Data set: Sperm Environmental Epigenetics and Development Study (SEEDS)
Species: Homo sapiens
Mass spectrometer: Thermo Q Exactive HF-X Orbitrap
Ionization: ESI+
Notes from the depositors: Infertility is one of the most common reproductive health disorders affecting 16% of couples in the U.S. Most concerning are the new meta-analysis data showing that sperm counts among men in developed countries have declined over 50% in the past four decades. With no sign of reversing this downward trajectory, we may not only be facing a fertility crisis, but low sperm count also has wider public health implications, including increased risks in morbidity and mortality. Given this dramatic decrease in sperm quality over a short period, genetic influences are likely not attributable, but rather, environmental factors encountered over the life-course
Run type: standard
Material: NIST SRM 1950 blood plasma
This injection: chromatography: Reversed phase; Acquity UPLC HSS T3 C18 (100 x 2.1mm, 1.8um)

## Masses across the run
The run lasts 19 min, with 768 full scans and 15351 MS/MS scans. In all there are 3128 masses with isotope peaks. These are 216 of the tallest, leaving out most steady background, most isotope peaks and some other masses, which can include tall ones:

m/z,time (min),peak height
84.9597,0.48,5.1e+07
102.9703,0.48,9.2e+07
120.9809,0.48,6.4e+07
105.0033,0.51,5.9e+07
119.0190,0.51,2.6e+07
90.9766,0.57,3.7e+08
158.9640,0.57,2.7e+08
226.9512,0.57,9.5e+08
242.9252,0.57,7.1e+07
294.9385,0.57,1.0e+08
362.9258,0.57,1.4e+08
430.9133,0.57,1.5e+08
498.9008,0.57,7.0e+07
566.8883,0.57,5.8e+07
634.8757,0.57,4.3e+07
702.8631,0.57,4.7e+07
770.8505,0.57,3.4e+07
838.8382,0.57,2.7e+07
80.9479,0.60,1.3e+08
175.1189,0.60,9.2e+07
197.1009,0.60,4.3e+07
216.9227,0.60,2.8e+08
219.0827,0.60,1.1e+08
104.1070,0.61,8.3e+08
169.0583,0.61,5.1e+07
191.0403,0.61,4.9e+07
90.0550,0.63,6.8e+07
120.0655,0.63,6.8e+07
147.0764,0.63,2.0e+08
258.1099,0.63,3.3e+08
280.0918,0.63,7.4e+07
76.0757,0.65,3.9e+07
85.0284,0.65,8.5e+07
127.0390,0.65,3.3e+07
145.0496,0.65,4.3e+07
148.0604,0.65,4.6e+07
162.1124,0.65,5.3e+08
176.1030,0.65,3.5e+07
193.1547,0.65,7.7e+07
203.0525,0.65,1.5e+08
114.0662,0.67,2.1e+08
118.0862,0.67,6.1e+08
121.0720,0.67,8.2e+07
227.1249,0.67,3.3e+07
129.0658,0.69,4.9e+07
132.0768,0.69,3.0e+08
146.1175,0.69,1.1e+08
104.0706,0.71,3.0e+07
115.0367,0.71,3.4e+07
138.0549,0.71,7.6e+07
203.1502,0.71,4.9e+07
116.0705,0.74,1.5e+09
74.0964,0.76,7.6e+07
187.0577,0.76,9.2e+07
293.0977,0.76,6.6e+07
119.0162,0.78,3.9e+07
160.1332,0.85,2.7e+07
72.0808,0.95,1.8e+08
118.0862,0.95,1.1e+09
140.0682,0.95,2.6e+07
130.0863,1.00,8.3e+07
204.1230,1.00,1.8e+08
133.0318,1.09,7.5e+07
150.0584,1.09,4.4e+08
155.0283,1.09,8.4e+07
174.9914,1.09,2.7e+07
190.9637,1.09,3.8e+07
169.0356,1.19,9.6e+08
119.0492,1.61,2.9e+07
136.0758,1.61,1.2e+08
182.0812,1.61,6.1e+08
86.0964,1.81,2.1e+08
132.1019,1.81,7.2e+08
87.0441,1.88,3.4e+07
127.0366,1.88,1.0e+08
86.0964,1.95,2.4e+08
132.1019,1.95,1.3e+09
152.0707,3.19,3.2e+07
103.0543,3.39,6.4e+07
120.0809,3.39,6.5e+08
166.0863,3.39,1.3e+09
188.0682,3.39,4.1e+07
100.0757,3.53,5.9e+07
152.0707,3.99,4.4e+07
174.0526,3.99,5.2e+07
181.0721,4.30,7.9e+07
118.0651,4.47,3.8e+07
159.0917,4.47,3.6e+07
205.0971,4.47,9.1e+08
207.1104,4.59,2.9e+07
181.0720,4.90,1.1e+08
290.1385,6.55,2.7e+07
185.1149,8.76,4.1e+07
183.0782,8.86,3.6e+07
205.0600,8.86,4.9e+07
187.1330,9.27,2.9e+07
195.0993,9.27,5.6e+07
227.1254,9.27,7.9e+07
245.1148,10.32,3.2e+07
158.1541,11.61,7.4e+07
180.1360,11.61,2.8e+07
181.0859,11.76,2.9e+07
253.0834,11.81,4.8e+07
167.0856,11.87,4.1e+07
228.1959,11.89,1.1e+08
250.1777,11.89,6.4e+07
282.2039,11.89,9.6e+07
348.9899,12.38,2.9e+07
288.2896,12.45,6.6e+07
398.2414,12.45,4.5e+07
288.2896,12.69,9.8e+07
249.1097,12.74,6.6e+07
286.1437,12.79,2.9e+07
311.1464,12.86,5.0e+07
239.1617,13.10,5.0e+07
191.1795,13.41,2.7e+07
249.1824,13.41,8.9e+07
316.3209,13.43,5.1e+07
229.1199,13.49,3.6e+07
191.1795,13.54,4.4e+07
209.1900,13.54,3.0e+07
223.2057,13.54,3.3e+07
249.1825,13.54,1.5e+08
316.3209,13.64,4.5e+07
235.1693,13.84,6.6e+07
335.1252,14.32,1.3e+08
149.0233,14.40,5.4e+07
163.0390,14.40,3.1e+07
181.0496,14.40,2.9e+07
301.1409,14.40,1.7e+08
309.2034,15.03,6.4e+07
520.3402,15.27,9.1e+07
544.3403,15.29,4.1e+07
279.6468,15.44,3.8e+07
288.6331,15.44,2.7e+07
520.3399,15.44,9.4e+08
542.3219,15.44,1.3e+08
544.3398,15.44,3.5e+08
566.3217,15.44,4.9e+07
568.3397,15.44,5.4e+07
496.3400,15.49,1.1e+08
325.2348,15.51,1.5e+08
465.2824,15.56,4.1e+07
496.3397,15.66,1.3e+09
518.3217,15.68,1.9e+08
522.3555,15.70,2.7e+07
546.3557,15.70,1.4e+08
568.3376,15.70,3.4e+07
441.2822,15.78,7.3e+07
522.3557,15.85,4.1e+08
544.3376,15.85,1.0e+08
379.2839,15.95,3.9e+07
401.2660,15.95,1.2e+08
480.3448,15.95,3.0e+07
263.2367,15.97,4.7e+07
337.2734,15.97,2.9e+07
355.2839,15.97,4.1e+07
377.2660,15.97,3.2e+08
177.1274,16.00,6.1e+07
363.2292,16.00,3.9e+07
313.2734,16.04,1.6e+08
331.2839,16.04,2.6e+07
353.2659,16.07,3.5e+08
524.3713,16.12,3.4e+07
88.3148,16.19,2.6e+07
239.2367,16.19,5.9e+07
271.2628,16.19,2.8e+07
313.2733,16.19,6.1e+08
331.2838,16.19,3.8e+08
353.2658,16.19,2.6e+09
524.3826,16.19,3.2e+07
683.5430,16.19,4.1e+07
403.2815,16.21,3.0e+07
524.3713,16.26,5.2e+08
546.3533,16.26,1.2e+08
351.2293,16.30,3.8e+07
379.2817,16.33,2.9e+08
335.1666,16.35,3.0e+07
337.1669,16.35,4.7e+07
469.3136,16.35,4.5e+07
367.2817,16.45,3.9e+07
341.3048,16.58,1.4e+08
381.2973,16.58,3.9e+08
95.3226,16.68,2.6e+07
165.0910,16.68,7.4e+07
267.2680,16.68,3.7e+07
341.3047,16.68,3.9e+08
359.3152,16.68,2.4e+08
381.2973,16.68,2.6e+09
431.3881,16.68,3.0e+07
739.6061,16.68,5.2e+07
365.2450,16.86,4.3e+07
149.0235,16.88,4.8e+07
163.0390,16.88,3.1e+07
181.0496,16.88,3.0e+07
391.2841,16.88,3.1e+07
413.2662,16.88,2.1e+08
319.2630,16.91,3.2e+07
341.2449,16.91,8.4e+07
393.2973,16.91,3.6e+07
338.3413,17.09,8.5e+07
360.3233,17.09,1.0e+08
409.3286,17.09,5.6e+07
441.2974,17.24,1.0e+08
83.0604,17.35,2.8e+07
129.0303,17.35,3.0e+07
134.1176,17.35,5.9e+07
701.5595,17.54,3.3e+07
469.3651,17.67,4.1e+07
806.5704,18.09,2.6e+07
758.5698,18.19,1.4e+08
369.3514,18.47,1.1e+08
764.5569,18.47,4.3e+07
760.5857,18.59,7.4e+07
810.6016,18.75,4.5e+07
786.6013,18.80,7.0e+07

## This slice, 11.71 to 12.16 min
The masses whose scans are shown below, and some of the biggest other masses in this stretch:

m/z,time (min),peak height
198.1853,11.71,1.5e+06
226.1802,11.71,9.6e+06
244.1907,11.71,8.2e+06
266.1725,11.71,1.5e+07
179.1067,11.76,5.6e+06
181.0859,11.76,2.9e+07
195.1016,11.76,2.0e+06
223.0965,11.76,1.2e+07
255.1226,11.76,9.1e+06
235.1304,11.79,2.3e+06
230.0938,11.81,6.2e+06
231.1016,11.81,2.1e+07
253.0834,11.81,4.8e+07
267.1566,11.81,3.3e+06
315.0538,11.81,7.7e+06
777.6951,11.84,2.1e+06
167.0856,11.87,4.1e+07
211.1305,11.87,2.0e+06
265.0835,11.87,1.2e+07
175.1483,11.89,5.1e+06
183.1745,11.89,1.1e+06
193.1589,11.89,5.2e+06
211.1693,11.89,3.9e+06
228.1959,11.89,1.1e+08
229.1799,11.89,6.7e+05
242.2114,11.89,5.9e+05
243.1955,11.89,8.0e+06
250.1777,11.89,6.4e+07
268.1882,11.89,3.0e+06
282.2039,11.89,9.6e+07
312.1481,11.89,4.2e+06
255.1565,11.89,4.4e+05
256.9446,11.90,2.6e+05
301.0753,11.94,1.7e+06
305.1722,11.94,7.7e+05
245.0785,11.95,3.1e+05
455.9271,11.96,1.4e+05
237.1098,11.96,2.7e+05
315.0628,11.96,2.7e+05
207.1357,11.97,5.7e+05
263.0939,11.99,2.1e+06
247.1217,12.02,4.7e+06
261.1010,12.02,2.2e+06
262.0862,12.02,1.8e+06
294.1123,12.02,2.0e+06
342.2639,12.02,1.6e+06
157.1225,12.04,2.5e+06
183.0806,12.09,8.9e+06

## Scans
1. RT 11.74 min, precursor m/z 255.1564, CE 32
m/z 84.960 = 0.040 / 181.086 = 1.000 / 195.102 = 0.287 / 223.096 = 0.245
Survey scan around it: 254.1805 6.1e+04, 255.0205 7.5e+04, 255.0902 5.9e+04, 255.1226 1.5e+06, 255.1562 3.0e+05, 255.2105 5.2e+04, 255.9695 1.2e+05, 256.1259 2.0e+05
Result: Best ion formula, uncertain: C12H24NaO4+. This spectrum alone may not be enough to confirm it. Much of the strong signal is not assigned to this ion. The spectrum may be mixed.

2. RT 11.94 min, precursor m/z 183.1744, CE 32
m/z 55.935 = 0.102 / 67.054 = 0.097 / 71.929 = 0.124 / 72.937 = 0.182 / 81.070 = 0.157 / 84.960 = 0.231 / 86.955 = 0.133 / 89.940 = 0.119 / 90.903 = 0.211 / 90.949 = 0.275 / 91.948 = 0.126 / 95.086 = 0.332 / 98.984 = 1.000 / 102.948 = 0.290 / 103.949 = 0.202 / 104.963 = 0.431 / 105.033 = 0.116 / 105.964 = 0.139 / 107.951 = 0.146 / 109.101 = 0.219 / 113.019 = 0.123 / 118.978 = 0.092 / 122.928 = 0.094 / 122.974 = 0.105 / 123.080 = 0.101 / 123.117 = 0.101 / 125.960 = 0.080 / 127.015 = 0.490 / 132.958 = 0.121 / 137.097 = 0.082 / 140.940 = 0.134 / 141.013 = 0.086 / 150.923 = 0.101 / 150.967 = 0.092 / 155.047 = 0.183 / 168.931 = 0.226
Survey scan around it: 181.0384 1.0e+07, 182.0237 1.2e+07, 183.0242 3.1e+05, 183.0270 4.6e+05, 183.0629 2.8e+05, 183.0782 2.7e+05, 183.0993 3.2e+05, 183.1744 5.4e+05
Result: C12H23O+; most likely C12H22O as [M+H]+. No structure assigned. Much of the strong signal is not assigned to this ion. The spectrum may be mixed.

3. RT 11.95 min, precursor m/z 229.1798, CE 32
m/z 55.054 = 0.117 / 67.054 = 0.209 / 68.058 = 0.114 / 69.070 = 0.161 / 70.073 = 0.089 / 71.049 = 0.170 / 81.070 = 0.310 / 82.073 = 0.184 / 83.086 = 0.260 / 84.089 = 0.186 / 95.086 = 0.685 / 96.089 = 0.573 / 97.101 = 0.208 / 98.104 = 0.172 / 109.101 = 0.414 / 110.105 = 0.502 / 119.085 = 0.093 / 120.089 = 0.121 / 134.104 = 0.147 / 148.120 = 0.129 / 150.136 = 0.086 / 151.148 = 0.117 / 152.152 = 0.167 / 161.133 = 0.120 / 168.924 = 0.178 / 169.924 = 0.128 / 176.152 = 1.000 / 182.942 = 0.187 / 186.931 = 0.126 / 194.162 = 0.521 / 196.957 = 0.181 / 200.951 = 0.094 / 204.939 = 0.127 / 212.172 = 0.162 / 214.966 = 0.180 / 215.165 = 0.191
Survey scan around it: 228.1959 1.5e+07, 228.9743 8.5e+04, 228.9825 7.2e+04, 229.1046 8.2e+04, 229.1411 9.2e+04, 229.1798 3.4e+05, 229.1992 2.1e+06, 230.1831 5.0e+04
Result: C13H25O3+; most likely C13H24O3 as [M+H]+. No structure assigned. Much of the strong signal is not assigned to this ion. The spectrum may be mixed.

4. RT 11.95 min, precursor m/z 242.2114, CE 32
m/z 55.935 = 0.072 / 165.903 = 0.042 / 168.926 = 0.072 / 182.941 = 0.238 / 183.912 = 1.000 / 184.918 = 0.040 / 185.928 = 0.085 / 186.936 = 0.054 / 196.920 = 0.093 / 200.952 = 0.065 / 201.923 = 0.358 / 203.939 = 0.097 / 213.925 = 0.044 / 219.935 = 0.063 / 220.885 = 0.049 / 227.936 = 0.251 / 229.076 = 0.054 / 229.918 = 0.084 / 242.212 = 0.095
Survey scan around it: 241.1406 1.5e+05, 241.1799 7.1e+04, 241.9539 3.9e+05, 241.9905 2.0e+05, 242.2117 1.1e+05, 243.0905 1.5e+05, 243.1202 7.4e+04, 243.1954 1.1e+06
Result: The ion is C14H28NO2+. A better scan would help confirm this. Much of the strong signal is not assigned to this ion. The spectrum may be mixed.

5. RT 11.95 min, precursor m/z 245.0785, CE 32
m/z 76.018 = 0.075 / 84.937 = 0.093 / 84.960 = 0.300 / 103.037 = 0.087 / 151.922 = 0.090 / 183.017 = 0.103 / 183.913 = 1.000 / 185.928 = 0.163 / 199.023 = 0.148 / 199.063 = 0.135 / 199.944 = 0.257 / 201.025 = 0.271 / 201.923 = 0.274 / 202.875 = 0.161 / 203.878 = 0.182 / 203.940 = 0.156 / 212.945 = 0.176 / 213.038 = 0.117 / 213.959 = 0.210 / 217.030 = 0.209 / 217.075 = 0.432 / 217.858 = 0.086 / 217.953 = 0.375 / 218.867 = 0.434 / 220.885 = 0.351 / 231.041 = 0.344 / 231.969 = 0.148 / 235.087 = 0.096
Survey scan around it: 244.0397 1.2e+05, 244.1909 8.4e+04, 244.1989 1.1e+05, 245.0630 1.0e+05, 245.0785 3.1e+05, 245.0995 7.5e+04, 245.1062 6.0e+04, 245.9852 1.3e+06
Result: The ion is C12H14NaO4+. This ion alone may not settle the call. Much of the strong signal is not assigned to this ion. The spectrum may be mixed.

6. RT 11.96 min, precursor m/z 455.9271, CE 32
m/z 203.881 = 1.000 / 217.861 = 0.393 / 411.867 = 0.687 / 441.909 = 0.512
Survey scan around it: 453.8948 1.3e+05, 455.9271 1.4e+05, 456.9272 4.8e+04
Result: Likely inorganic or metal-containing ion.

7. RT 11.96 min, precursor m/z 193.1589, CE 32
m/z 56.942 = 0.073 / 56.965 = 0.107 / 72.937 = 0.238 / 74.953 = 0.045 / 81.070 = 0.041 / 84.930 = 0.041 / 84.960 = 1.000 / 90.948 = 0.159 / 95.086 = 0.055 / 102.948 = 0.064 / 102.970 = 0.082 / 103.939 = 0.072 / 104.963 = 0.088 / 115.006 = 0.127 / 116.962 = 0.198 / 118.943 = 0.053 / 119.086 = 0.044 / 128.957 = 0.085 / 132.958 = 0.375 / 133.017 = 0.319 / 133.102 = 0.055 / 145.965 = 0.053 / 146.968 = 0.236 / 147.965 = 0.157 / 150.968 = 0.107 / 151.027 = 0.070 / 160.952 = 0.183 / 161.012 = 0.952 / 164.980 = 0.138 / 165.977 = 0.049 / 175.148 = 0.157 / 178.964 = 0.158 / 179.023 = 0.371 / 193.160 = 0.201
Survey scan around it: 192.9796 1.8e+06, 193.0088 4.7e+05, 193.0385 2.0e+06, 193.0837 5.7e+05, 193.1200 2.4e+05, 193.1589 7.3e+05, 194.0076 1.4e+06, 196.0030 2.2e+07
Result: Best ion formula, uncertain: C13H21O+. This ion alone may not settle the call. Much of the strong signal is not assigned to this ion. The spectrum may be mixed.

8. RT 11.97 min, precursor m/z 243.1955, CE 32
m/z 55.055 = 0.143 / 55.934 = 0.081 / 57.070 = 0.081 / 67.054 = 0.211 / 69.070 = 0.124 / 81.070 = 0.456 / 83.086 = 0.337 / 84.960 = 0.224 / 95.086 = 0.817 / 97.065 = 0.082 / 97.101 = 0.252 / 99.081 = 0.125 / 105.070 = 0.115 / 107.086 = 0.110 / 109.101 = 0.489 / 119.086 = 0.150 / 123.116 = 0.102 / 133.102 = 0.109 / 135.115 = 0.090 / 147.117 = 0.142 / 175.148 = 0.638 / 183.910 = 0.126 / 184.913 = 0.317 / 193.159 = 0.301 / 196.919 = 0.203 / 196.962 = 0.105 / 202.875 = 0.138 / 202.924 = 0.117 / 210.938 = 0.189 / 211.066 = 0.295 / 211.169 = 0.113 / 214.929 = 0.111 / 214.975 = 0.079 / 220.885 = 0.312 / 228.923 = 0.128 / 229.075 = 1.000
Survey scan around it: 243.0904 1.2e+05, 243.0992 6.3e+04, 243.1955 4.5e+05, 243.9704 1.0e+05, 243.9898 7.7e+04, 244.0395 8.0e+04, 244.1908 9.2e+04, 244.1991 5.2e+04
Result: The ion is C14H27O3+. The spectrum may be mixed.
Assigned peaks: 211.169 C13H23O2+ loss of CH4O; 193.159 C13H21O+; 175.148 C13H19+; 147.117 C11H15+; 133.102 C10H13+; 119.086 C9H11+; 109.101 C8H13+; 107.086 C8H11+; 105.070 C8H9+; 99.081 C6H11O+; 97.101 C7H13+; 97.065 C6H9O+; 95.086 C7H11+; 83.086 C6H11+; 81.070 C6H9+; 69.070 C5H9+; 67.054 C5H7+; 57.070 C4H9+; 55.055 C4H7+

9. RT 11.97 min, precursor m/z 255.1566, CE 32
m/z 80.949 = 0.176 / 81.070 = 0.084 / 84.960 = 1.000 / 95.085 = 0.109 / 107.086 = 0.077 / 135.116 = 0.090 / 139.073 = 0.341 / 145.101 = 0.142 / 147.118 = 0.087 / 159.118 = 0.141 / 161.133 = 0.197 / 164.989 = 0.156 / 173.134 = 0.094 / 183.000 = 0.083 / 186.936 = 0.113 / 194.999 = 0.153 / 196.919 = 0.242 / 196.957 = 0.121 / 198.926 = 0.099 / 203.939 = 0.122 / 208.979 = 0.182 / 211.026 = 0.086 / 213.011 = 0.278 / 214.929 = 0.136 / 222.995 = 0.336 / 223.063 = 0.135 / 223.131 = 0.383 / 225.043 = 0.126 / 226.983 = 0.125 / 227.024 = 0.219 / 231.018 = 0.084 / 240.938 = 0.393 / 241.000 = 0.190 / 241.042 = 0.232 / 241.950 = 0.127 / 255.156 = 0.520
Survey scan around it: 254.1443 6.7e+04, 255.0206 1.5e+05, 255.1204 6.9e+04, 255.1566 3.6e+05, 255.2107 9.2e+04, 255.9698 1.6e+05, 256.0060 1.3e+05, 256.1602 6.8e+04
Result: Precursor loses CH4O to 223.131. Formula: undetermined. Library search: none. The spectrum may be mixed.

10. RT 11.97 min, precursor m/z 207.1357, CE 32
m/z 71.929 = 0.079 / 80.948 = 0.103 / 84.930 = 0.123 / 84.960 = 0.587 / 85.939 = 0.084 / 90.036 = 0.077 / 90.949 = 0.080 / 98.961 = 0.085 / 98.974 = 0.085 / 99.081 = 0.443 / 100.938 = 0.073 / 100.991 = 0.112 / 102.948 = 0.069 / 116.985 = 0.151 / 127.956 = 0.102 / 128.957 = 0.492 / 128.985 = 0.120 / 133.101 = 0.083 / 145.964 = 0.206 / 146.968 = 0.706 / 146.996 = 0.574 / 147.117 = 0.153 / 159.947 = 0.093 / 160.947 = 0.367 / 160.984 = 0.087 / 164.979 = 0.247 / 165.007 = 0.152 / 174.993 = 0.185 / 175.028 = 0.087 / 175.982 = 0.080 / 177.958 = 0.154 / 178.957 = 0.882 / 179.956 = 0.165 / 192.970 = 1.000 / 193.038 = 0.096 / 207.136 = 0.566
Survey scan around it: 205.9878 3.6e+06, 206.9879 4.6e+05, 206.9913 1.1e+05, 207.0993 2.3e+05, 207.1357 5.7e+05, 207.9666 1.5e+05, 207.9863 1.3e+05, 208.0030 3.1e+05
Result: Fragments with one fitting formula: 99.081 C6H11O+. Formula: undetermined. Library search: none. The spectrum may be mixed.

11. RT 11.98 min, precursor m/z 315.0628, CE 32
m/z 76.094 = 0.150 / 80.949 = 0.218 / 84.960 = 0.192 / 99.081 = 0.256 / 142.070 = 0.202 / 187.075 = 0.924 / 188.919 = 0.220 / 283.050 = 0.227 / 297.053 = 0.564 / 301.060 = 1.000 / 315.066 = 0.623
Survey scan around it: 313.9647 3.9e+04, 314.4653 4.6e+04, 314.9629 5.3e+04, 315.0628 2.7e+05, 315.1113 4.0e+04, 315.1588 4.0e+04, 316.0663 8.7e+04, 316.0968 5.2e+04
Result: Precursor loses H2O to 297.053. Fragments with one fitting formula: 99.081 C6H11O+. Formula: undetermined. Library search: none.

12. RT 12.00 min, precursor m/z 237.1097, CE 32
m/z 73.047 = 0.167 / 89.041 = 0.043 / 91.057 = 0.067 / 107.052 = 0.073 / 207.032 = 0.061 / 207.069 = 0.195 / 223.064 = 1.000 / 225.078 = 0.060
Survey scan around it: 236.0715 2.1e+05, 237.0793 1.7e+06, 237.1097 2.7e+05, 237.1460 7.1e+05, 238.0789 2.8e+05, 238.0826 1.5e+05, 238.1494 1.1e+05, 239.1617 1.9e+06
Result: Likely siloxane background ion. The spectrum may be mixed.

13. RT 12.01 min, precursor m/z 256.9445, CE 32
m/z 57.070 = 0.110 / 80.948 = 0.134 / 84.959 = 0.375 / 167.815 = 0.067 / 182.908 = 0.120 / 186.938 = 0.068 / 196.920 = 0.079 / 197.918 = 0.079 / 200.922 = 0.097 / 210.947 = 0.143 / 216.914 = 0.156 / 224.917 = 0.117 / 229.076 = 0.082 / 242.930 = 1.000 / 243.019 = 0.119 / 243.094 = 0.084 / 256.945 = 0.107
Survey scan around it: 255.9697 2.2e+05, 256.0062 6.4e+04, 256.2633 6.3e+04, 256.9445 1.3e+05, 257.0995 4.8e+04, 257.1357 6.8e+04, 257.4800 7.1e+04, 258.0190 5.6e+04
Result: Likely inorganic or metal-containing ion. The spectrum may be mixed.

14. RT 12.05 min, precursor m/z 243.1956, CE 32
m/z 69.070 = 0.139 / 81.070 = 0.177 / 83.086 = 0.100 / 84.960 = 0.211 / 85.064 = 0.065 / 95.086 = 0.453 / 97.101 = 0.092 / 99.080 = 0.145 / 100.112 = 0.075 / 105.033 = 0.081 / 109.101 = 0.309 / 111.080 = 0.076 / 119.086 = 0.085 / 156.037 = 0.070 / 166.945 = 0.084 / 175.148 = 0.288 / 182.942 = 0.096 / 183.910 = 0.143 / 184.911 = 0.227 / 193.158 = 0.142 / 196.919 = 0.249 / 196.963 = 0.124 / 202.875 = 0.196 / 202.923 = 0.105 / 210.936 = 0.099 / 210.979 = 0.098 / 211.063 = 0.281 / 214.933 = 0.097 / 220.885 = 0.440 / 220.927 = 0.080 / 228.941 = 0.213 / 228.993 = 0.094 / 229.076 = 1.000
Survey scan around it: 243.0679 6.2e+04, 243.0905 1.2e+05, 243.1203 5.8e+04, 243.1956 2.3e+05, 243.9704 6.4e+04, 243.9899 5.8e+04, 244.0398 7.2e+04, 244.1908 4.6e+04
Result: The ion is C14H27O3+. A better scan would help confirm this. Much of the strong signal is not assigned to this ion. The spectrum may be mixed.

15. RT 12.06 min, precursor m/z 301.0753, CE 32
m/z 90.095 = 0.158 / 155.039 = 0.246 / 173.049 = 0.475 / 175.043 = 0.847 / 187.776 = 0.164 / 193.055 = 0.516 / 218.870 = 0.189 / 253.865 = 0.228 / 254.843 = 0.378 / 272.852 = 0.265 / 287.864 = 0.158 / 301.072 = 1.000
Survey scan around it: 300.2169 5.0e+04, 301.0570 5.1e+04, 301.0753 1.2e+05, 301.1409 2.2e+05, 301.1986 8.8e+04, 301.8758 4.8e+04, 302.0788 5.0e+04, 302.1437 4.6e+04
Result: Best ion formula, uncertain: C18H15NaOP+. This ion alone may not settle the call. The spectrum may be mixed.

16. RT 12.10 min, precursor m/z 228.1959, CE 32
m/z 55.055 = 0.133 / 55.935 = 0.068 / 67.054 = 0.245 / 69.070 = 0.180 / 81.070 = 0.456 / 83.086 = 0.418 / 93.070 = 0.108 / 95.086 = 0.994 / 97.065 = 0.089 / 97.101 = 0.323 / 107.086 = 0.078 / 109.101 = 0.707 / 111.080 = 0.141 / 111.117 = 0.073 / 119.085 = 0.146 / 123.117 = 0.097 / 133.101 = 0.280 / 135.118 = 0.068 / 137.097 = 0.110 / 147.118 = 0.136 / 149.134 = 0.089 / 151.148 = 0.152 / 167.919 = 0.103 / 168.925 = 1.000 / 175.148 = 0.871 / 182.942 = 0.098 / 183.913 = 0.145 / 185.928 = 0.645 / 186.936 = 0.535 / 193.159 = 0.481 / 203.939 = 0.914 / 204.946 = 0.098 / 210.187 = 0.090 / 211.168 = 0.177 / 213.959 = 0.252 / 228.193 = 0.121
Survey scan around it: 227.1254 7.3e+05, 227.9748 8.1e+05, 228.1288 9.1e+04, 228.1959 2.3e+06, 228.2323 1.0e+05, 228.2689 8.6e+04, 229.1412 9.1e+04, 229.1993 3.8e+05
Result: The ion is C13H26NO2+.
Assigned peaks: 193.159 C13H21O+ loss of H2O + NH3; 175.148 C13H19+ loss of 2 H2O + NH3; 151.148 C11H19+ loss of C2H7NO2; 147.118 C11H15+; 133.101 C10H13+; 123.117 C9H15+; 119.085 C9H11+; 111.117 C8H15+; 111.080 C7H11O+; 109.101 C8H13+; 107.086 C8H11+; 97.101 C7H13+; 97.065 C6H9O+; 95.086 C7H11+; 93.070 C7H9+; 83.086 C6H11+; 81.070 C6H9+; 69.070 C5H9+; 67.054 C5H7+; 55.055 C4H7+

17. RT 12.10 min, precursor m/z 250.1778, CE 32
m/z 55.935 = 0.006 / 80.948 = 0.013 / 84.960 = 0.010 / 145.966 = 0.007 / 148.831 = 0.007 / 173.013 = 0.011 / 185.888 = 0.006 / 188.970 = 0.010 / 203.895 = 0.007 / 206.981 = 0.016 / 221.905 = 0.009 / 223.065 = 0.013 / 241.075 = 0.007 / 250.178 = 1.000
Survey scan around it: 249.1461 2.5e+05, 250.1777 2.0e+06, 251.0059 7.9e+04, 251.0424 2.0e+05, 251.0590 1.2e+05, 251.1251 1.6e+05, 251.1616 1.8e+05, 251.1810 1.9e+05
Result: The ion is C13H25NNaO2+. This ion alone may not settle the call.

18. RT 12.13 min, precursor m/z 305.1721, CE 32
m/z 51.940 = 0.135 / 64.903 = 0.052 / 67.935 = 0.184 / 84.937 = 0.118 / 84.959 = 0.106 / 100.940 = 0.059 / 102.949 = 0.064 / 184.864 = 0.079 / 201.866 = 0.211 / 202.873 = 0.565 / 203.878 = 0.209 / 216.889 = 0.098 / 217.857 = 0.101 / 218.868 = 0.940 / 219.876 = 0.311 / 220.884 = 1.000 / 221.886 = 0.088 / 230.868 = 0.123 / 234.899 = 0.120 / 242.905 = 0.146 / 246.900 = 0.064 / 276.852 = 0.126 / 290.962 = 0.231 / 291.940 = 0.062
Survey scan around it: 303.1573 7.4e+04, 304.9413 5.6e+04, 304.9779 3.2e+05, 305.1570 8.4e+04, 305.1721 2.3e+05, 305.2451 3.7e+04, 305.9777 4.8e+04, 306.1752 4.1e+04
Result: Best ion formula, uncertain: C16H26NaO4+. This ion alone may not settle the call. Much of the strong signal is not assigned to this ion. The spectrum may be mixed.

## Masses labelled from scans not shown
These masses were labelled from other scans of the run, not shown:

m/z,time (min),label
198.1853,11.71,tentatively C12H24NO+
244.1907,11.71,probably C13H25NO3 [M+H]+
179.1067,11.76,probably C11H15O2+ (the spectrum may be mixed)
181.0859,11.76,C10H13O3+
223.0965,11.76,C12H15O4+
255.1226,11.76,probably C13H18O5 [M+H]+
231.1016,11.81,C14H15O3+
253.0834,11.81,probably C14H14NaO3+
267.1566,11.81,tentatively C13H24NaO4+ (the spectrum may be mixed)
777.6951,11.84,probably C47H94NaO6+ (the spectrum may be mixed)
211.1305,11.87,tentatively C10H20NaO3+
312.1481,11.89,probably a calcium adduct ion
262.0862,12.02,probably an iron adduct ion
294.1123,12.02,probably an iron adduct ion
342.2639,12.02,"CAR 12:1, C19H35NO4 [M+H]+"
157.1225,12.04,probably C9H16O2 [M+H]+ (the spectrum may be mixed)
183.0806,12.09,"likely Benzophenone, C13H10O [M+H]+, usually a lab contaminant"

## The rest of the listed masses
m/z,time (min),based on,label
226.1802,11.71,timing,probably [M+H-H2O]+ of the molecule that gives 244.1907 (C13H25NO3)
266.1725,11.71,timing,probably [M+Na]+ of the molecule that gives 244.1907 (C13H25NO3)
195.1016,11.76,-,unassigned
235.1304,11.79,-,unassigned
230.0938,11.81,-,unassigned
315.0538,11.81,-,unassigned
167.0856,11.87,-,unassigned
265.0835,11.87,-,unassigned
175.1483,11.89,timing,probably [M+H-2H2O]+ of the molecule that gives 228.1959 (C13H22O2)
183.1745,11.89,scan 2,probably C12H22O [M+H]+ (the spectrum may be mixed)
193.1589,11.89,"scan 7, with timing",probably [M+H-H2O]+ of the molecule that gives 228.1959 (C13H22O2)
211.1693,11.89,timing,probably [M+H-H2O]+ of the molecule that gives 229.1799 (C13H24O3)
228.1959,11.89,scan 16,"C13H26NO2+, which with 193.1589 and 175.1483 fits [M+NH4]+ of C13H22O2"
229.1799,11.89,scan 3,probably C13H24O3 [M+H]+ (the spectrum may be mixed)
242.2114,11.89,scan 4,probably C14H28NO2+ (the spectrum may be mixed)
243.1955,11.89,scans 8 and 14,C14H27O3+ (the spectrum may be mixed)
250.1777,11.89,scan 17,probably C13H25NNaO2+
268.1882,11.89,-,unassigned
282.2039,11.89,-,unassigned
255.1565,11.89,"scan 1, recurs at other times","tentatively C12H24NaO4+ (the spectrum may be mixed) (perhaps background, or a peak's tail)"
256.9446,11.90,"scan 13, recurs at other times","probably an inorganic or metal-containing ion (perhaps background, or a peak's tail)"
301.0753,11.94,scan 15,tentatively C18H15NaOP+ (the spectrum may be mixed)
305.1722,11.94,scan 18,tentatively C16H26NaO4+ (the spectrum may be mixed)
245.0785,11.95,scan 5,probably C12H14NaO4+ (the spectrum may be mixed)
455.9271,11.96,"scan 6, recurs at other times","probably an inorganic or metal-containing ion (perhaps background, or a peak's tail)"
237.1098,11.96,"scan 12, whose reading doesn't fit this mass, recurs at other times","unassigned (perhaps background, or a peak's tail)"
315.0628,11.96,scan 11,unassigned
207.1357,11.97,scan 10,unassigned
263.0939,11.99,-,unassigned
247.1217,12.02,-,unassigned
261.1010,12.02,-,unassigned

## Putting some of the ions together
- At 11.71 min, 3 masses probably come from one molecule, C13H25NO3: 244.1907 [M+H]+, 266.1725 [M+Na]+ and 226.1802 [M+H-H2O]+.
- At 11.89 min, 2 masses probably come from one molecule, C13H24O3: 229.1799 [M+H]+ and 211.1693 [M+H-H2O]+.
- At 11.89 min, 3 masses probably come from one molecule, C13H22O2: 228.1959 [M+NH4]+, 193.1589 [M+H-H2O]+ and 175.1483 [M+H-2H2O]+.